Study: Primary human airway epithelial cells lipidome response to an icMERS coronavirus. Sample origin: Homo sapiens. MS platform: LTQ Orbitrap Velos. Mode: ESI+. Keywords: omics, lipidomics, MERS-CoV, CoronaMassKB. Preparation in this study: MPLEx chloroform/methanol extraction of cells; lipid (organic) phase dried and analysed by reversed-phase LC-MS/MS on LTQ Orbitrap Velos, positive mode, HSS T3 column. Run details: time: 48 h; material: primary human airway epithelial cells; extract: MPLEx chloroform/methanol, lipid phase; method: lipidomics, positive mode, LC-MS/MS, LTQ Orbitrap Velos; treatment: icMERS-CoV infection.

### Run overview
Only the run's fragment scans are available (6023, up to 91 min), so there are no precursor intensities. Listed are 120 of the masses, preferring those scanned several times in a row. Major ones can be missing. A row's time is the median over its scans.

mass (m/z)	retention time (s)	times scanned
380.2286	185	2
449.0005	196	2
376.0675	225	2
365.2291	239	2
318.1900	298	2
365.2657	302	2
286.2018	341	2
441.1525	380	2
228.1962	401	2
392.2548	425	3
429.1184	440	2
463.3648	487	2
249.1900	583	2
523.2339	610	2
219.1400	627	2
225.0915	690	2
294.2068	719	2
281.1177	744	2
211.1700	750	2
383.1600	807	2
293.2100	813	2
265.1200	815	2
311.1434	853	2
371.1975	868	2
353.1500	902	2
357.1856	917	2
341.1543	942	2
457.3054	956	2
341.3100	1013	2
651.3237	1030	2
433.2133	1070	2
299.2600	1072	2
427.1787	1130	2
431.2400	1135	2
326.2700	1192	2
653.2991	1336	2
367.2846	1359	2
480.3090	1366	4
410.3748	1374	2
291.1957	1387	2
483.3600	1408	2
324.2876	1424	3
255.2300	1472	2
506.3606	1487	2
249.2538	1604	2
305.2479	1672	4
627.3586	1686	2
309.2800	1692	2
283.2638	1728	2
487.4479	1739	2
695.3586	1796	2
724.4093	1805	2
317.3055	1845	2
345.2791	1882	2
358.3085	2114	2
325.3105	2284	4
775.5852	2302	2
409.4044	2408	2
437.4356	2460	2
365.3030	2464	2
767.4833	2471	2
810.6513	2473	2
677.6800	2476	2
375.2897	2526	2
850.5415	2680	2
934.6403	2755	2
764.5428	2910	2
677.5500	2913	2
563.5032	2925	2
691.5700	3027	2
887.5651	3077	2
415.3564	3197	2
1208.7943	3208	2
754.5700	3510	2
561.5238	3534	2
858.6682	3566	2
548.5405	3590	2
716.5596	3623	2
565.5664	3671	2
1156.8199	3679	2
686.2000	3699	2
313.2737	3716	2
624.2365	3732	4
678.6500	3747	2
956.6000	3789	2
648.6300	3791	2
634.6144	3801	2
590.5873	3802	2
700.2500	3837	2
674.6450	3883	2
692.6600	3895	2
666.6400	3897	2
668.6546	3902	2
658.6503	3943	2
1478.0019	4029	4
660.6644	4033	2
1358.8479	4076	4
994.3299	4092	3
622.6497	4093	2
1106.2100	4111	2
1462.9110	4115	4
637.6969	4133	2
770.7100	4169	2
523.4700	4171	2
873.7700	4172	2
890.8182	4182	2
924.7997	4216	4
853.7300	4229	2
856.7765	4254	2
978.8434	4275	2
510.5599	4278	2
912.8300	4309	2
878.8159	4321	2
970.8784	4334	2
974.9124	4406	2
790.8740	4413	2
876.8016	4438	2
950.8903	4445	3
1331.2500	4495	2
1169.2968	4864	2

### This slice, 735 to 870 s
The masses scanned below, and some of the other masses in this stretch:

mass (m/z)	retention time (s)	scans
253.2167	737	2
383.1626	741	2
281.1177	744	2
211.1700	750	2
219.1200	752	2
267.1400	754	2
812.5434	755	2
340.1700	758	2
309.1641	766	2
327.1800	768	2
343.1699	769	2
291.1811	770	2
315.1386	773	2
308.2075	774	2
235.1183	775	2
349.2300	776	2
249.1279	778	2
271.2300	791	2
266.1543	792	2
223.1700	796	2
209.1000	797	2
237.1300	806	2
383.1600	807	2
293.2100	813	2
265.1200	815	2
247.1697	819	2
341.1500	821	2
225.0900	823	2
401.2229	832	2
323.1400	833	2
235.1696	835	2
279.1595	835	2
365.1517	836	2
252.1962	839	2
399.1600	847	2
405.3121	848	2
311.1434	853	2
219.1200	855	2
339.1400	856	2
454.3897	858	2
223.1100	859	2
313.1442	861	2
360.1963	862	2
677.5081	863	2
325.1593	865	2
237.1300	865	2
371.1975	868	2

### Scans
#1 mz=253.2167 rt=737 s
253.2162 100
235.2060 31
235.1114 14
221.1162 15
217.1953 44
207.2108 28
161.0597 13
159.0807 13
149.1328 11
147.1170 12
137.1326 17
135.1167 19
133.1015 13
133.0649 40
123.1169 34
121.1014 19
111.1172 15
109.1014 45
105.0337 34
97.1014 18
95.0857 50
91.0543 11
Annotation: The ion is C16H29O2+.
Peak formulas, by exact mass: 91.0543 C7H7+; 95.0857 C7H11+; 97.1014 C7H13+; 109.1014 C8H13+; 111.1172 C8H15+; 121.1014 C9H13+; 123.1169 C9H15+; 133.1015 C10H13+; 135.1167 C10H15+; 137.1326 C10H17+; 149.1328 C11H17+; 207.2108 C15H27+ (loss of CH2O2); 217.1953 C16H25+ (loss of 2 H2O); 235.2060 C16H27O+ (loss of H2O); 253.2162 C16H29O2+ precursor

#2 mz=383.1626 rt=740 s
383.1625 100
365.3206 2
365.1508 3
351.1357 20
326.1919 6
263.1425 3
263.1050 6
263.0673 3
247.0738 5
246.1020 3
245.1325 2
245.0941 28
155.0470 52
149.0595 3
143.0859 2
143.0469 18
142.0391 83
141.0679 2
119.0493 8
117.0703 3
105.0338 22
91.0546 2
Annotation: Ion C24H24NaO3+, likely [M+Na]+ of C24H24O3; structure open.
Peak formulas, by exact mass: 105.0338 C7H5O+; 119.0493 C8H7O+; 142.0391 C8H7NaO+•; 143.0469 C8H8NaO+; 155.0470 C9H8NaO+; 245.0941 C16H14NaO+; 247.0738 C15H12NaO2+; 263.0673 C15H12NaO3+; 263.1050 C16H16NaO2+; 351.1357 C23H20NaO2+ (loss of CH4O); 383.1625 C24H24NaO3+ precursor

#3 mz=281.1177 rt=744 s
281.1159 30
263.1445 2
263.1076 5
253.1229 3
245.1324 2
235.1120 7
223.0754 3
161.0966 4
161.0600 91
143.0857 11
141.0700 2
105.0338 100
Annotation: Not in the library, but it fragments like Dalosirvat (O=C(CCC(=O)c1ccc2c(c1)OCCO2)c1ccccc1) offset by -15.9949 = -O. Likely C18H16O3, observed as [M+H]+. The formula is firmer than the structure.
Peak formulas, by exact mass: 105.0338 C7H5O+; 161.0600 C10H9O2+; 161.0966 C11H13O+; 235.1120 C17H15O+ (loss of CH2O2); 263.1076 C18H15O2+ (loss of H2O); 281.1159 C18H17O3+ precursor

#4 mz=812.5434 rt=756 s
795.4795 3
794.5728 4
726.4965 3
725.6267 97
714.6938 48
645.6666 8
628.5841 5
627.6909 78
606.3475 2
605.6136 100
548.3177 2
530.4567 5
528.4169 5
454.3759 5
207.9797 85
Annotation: Best ion formula, uncertain: C44H79NO10P+. Much of the strong signal is not assigned to this ion.

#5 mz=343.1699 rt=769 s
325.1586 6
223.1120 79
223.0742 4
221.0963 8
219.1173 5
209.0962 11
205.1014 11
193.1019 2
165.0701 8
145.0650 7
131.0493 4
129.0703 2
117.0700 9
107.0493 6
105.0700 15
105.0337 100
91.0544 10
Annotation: Ion C24H23O2+, likely [M+H]+ of C24H22O2; structure open.
Structure candidates for C24H22O2 [M+H]+, most likely first: 1,3,6-triphenylhexane-1,6-dione, O=C(CCC(CC(=O)c1ccccc1)c1ccccc1)c1ccccc1, p=0.09; O=C(CC(C(=O)CCc1ccccc1)c1ccccc1)c1ccccc1 (in silico), p=0.05; not listed, p=0.86
Peak formulas, by exact mass: 91.0544 C7H7+; 105.0337 C7H5O+; 105.0700 C8H9+; 107.0493 C7H7O+; 117.0700 C9H9+; 131.0493 C9H7O+; 145.0650 C10H9O+; 165.0701 C13H9+; 205.1014 C16H13+; 209.0962 C15H13O+; 219.1173 C17H15+; 221.0963 C16H13O+; 223.1120 C16H15O+; 325.1586 C24H21O+ (loss of H2O)

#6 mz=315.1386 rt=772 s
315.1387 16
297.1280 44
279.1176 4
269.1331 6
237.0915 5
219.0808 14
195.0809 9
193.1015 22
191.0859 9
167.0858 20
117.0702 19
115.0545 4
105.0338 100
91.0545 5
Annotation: Ion C22H19O2+, likely [M+H]+ of C22H18O2; structure open.
Structure candidates for C22H18O2 [M+H]+, most likely first: 1,2,4-triphenylbutane-1,4-dione, O=C(CC(C(=O)c1ccccc1)c1ccccc1)c1ccccc1, p=0.46; not listed, p=0.54
Peak formulas, by exact mass: 91.0545 C7H7+; 105.0338 C7H5O+; 115.0545 C9H7+; 117.0702 C9H9+; 167.0858 C13H11+; 191.0859 C15H11+; 193.1015 C15H13+; 195.0809 C14H11O+; 219.0808 C16H11O+ (loss of C6H8O); 237.0915 C16H13O2+ (loss of C6H6); 269.1331 C21H17+ (loss of CH2O2); 279.1176 C22H15+ (loss of 2 H2O); 297.1280 C22H17O+ (loss of H2O); 315.1387 C22H19O2+ precursor

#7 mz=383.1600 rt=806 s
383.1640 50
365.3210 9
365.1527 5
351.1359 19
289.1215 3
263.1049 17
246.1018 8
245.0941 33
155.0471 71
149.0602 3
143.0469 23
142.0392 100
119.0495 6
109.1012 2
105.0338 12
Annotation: Ion C24H24NaO3+, likely [M+Na]+ of C24H24O3; structure open.
Peak formulas, by exact mass: 105.0338 C7H5O+; 119.0495 C8H7O+; 142.0392 C8H7NaO+•; 143.0469 C8H8NaO+; 155.0471 C9H8NaO+; 245.0941 C16H14NaO+; 263.1049 C16H16NaO2+; 351.1359 C23H20NaO2+ (loss of CH4O); 365.1527 C24H22NaO2+ (loss of H2O); 383.1640 C24H24NaO3+ precursor

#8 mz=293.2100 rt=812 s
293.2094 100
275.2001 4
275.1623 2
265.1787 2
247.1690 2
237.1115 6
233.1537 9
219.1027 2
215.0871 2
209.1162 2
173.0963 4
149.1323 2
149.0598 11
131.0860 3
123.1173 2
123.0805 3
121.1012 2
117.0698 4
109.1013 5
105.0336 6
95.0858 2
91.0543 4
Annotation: Neutral losses: H2O to 275.2001, C2H4 to 265.1787, C2H6O to 247.1690. Candidate ion formulas, none certain: C18H29O3+ 0.76. If C18H29O3+: peaks explained: 275.2001 C18H27O2+, 247.1690 C16H23O2+, 233.1537 C15H21O2+, 149.1323 C11H17+, 149.0598 C9H9O2+, 131.0860 C10H11+, 123.1173 C9H15+, 123.0805 C8H11O+, 121.1012 C9H13+, 117.0698 C9H9+, 109.1013 C8H13+, 105.0336 C7H5O+, 95.0858 C7H11+, 91.0543 C7H7+.

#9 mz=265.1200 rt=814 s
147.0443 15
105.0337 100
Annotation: Best ion formula, uncertain: C18H17O2+.
Peak formulas, by exact mass: 105.0337 C7H5O+; 147.0443 C9H7O2+

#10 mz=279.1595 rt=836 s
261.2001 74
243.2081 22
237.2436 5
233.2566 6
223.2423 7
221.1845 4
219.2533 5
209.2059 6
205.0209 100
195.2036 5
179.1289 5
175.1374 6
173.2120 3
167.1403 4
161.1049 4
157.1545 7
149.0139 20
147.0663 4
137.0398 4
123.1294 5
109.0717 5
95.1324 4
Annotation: The ion is C16H23O4+. This scan alone may not settle the call. Much of the strong signal is not assigned to this ion.

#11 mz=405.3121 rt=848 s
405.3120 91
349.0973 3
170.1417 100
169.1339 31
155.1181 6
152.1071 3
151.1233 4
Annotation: Candidate ion formulas, none certain: C24H41N2O3+ 0.64. The first would be C24H40N2O3 as [M+H]+. If C24H41N2O3+: peaks explained: 169.1339 C9H17N2O+, 155.1181 C8H15N2O+, 151.1233 C9H15N2+.

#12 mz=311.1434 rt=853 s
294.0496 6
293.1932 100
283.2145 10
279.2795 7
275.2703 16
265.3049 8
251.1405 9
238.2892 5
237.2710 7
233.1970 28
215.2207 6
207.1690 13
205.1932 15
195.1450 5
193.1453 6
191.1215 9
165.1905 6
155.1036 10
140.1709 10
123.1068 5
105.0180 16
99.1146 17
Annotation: The ion is C23H19O+. This scan alone may not settle the call. Much of the strong signal is not assigned to this ion.

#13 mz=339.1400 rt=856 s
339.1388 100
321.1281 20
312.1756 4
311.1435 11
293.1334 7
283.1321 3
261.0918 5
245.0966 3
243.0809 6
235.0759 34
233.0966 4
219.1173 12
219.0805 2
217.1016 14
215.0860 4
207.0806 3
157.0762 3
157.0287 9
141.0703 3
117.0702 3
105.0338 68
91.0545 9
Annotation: Best ion formula, uncertain: C24H19O2+.
Peak formulas, by exact mass: 91.0545 C7H7+; 105.0338 C7H5O+; 117.0702 C9H9+; 207.0806 C15H11O+; 215.0860 C17H11+; 217.1016 C17H13+; 219.1173 C17H15+; 233.0966 C17H13O+; 235.0759 C16H11O2+; 243.0809 C18H11O+ (loss of C6H8O); 245.0966 C18H13O+ (loss of C6H6O); 261.0918 C18H13O2+ (loss of C6H6); 293.1334 C23H17+ (loss of CH2O2); 311.1435 C23H19O+ (loss of CO); 321.1281 C24H17O+ (loss of H2O); 339.1388 C24H19O2+ precursor

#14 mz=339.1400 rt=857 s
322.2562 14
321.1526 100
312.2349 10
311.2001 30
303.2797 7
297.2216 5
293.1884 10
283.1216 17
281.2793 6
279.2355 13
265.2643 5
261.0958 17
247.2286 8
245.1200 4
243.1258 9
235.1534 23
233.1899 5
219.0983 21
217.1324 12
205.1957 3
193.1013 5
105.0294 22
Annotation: Best ion formula, uncertain: C24H19O2+. This scan alone may not settle the call. Much of the strong signal is not assigned to this ion.

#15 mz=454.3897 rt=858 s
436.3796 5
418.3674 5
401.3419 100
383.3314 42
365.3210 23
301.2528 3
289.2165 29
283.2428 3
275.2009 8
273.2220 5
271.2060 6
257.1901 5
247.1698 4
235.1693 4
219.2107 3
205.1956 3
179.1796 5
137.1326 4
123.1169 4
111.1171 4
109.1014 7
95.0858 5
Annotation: Best ion formula, uncertain: C27H52NO4+.
Peak formulas, by exact mass: 95.0858 C7H11+; 109.1014 C8H13+; 111.1171 C8H15+; 137.1326 C10H17+; 179.1796 C13H23+; 235.1693 C15H23O2+; 365.3210 C27H41+; 383.3314 C27H43O+; 401.3419 C27H45O2+ (loss of 2 H2O + NH3); 418.3674 C27H48NO2+ (loss of 2 H2O); 436.3796 C27H50NO3+ (loss of H2O)

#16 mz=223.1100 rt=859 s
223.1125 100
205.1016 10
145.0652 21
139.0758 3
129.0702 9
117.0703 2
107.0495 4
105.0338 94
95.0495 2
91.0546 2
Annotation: Ion C16H15O+, likely [M+H]+ of C16H14O; structure open.
Structure candidates for C16H14O [M+H]+, most likely first: Dypnone, CC(=CC(=O)c1ccccc1)c1ccccc1, p=0.07; 3-(4-methylphenyl)-1-phenylprop-2-en-1-one, Cc1ccc(C=CC(=O)c2ccccc2)cc1, p=0.07; 3-cyclohepta-1,3,6-trien-1-yl-1-phenylprop-2-en-1-one, O=C(C=CC1=CC=CCC=C1)c1ccccc1, p=0.07; 3-cyclohepta-1,4,6-trien-1-yl-1-phenylprop-2-en-1-one, O=C(C=CC1=CCC=CC=C1)c1ccccc1, p=0.03; not listed, p=0.76
Peak formulas, by exact mass: 105.0338 C7H5O+; 107.0495 C7H7O+; 129.0702 C10H9+ (loss of C6H6O); 145.0652 C10H9O+ (loss of C6H6); 205.1016 C16H13+ (loss of H2O); 223.1125 C16H15O+ precursor

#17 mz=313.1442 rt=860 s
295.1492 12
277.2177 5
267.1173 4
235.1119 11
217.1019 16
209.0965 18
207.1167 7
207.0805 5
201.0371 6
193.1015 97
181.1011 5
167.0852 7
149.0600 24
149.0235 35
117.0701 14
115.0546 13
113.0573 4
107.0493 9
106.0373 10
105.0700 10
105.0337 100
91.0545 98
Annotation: Ion C19H21O4+, likely [M+H]+ of C19H20O4; structure open. Likely class: Benzene and substituted derivatives.
Peak formulas, by exact mass: 91.0545 C7H7+; 105.0337 C7H5O+; 105.0700 C8H9+; 107.0493 C7H7O+; 115.0546 C9H7+; 117.0701 C9H9+; 149.0235 C8H5O3+; 149.0600 C9H9O2+; 167.0852 C13H11+; 181.1011 C14H13+; 193.1015 C15H13+; 207.0805 C15H11O+; 207.1167 C16H15+; 209.0965 C15H13O+; 217.1019 C17H13+; 235.1119 C17H15O+ (loss of C2H6O3)

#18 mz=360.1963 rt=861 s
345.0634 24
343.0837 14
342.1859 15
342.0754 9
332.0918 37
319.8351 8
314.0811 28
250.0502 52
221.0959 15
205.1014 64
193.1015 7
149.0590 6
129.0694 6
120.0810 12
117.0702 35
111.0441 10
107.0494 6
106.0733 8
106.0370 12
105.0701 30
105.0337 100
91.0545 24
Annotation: Best ion formula, uncertain: C24H26NO2+. This scan alone may not settle the call.
Peak formulas, by exact mass: 91.0545 C7H7+; 105.0337 C7H5O+; 105.0701 C8H9+; 107.0494 C7H7O+; 111.0441 C6H7O2+; 117.0702 C9H9+; 120.0810 C8H10N+; 129.0694 C10H9+; 149.0590 C9H9O2+; 193.1015 C15H13+; 205.1014 C16H13+; 221.0959 C16H13O+; 342.1859 C24H24NO+ (loss of H2O)

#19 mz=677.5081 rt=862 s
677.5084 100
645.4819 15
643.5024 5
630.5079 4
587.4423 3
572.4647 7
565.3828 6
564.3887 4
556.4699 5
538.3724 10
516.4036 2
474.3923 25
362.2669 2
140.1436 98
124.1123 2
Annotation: Neutral losses: CH4O to 645.4819. Fragments with one fitting formula: 140.1436 C9H18N+. Candidate ion formulas, none certain: C39H69N2O7+ 0.12.

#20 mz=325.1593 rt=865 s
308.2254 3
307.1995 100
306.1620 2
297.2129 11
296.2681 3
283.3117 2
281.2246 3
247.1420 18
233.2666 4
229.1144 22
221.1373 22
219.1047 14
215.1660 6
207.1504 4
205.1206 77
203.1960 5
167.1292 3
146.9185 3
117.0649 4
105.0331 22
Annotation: The ion is C24H21O+. This scan alone may not settle the call. Much of the strong signal is not assigned to this ion.

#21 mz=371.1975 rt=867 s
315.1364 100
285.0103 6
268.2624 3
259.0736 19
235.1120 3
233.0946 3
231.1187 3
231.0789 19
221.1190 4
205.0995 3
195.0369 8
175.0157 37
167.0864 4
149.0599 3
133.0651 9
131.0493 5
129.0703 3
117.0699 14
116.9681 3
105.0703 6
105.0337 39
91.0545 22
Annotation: Neutral losses: C4H8 to 315.1364. Fragments with one fitting formula: 117.0699 C9H9+, 105.0703 C8H9+, 91.0545 C7H7+. Possible markers: 91.0545 (benzyl or tropylium). Candidate ion formulas, none certain: C19H32O5P+ 0.12.

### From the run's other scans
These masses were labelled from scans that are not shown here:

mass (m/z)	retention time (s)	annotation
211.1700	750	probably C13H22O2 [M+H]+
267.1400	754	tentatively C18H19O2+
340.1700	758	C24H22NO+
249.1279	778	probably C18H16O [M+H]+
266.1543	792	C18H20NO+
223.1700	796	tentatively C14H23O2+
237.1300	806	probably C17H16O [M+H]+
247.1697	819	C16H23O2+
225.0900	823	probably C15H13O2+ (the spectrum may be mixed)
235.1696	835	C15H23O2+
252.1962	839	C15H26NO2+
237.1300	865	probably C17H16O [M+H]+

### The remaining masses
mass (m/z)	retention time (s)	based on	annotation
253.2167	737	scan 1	C16H29O2+
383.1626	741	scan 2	probably C24H24O3 [M+Na]+
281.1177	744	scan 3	probably C18H16O3 [M+H]+
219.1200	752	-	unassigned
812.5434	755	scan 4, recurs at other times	tentatively C44H79NO10P+ (the spectrum may be mixed) (perhaps background, or a peak's tail)
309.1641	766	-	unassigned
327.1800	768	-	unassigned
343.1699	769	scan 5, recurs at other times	probably C24H22O2 [M+H]+ (perhaps background, or a peak's tail)
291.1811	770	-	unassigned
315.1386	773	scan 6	probably C22H18O2 [M+H]+
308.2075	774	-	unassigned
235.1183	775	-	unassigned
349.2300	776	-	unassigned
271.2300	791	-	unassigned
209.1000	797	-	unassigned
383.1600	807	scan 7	probably C24H24O3 [M+Na]+
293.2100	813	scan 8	unassigned
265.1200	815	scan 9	tentatively C18H17O2+
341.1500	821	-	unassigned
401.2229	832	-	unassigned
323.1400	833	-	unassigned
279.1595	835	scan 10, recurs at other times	probably C16H23O4+ (the spectrum may be mixed) (perhaps background, or a peak's tail)
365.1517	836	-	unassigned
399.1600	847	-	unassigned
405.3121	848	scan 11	unassigned
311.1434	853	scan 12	probably C23H19O+ (the spectrum may be mixed)
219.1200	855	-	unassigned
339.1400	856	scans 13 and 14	tentatively C24H19O2+
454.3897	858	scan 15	tentatively C27H52NO4+
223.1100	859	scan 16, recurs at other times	probably C16H14O [M+H]+ (perhaps background, or a peak's tail)
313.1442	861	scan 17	probably C19H20O4 [M+H]+
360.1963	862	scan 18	tentatively C24H26NO2+
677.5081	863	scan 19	unassigned
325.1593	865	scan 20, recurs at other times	probably C24H21O+ (the spectrum may be mixed) (perhaps background, or a peak's tail)
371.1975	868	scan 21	unassigned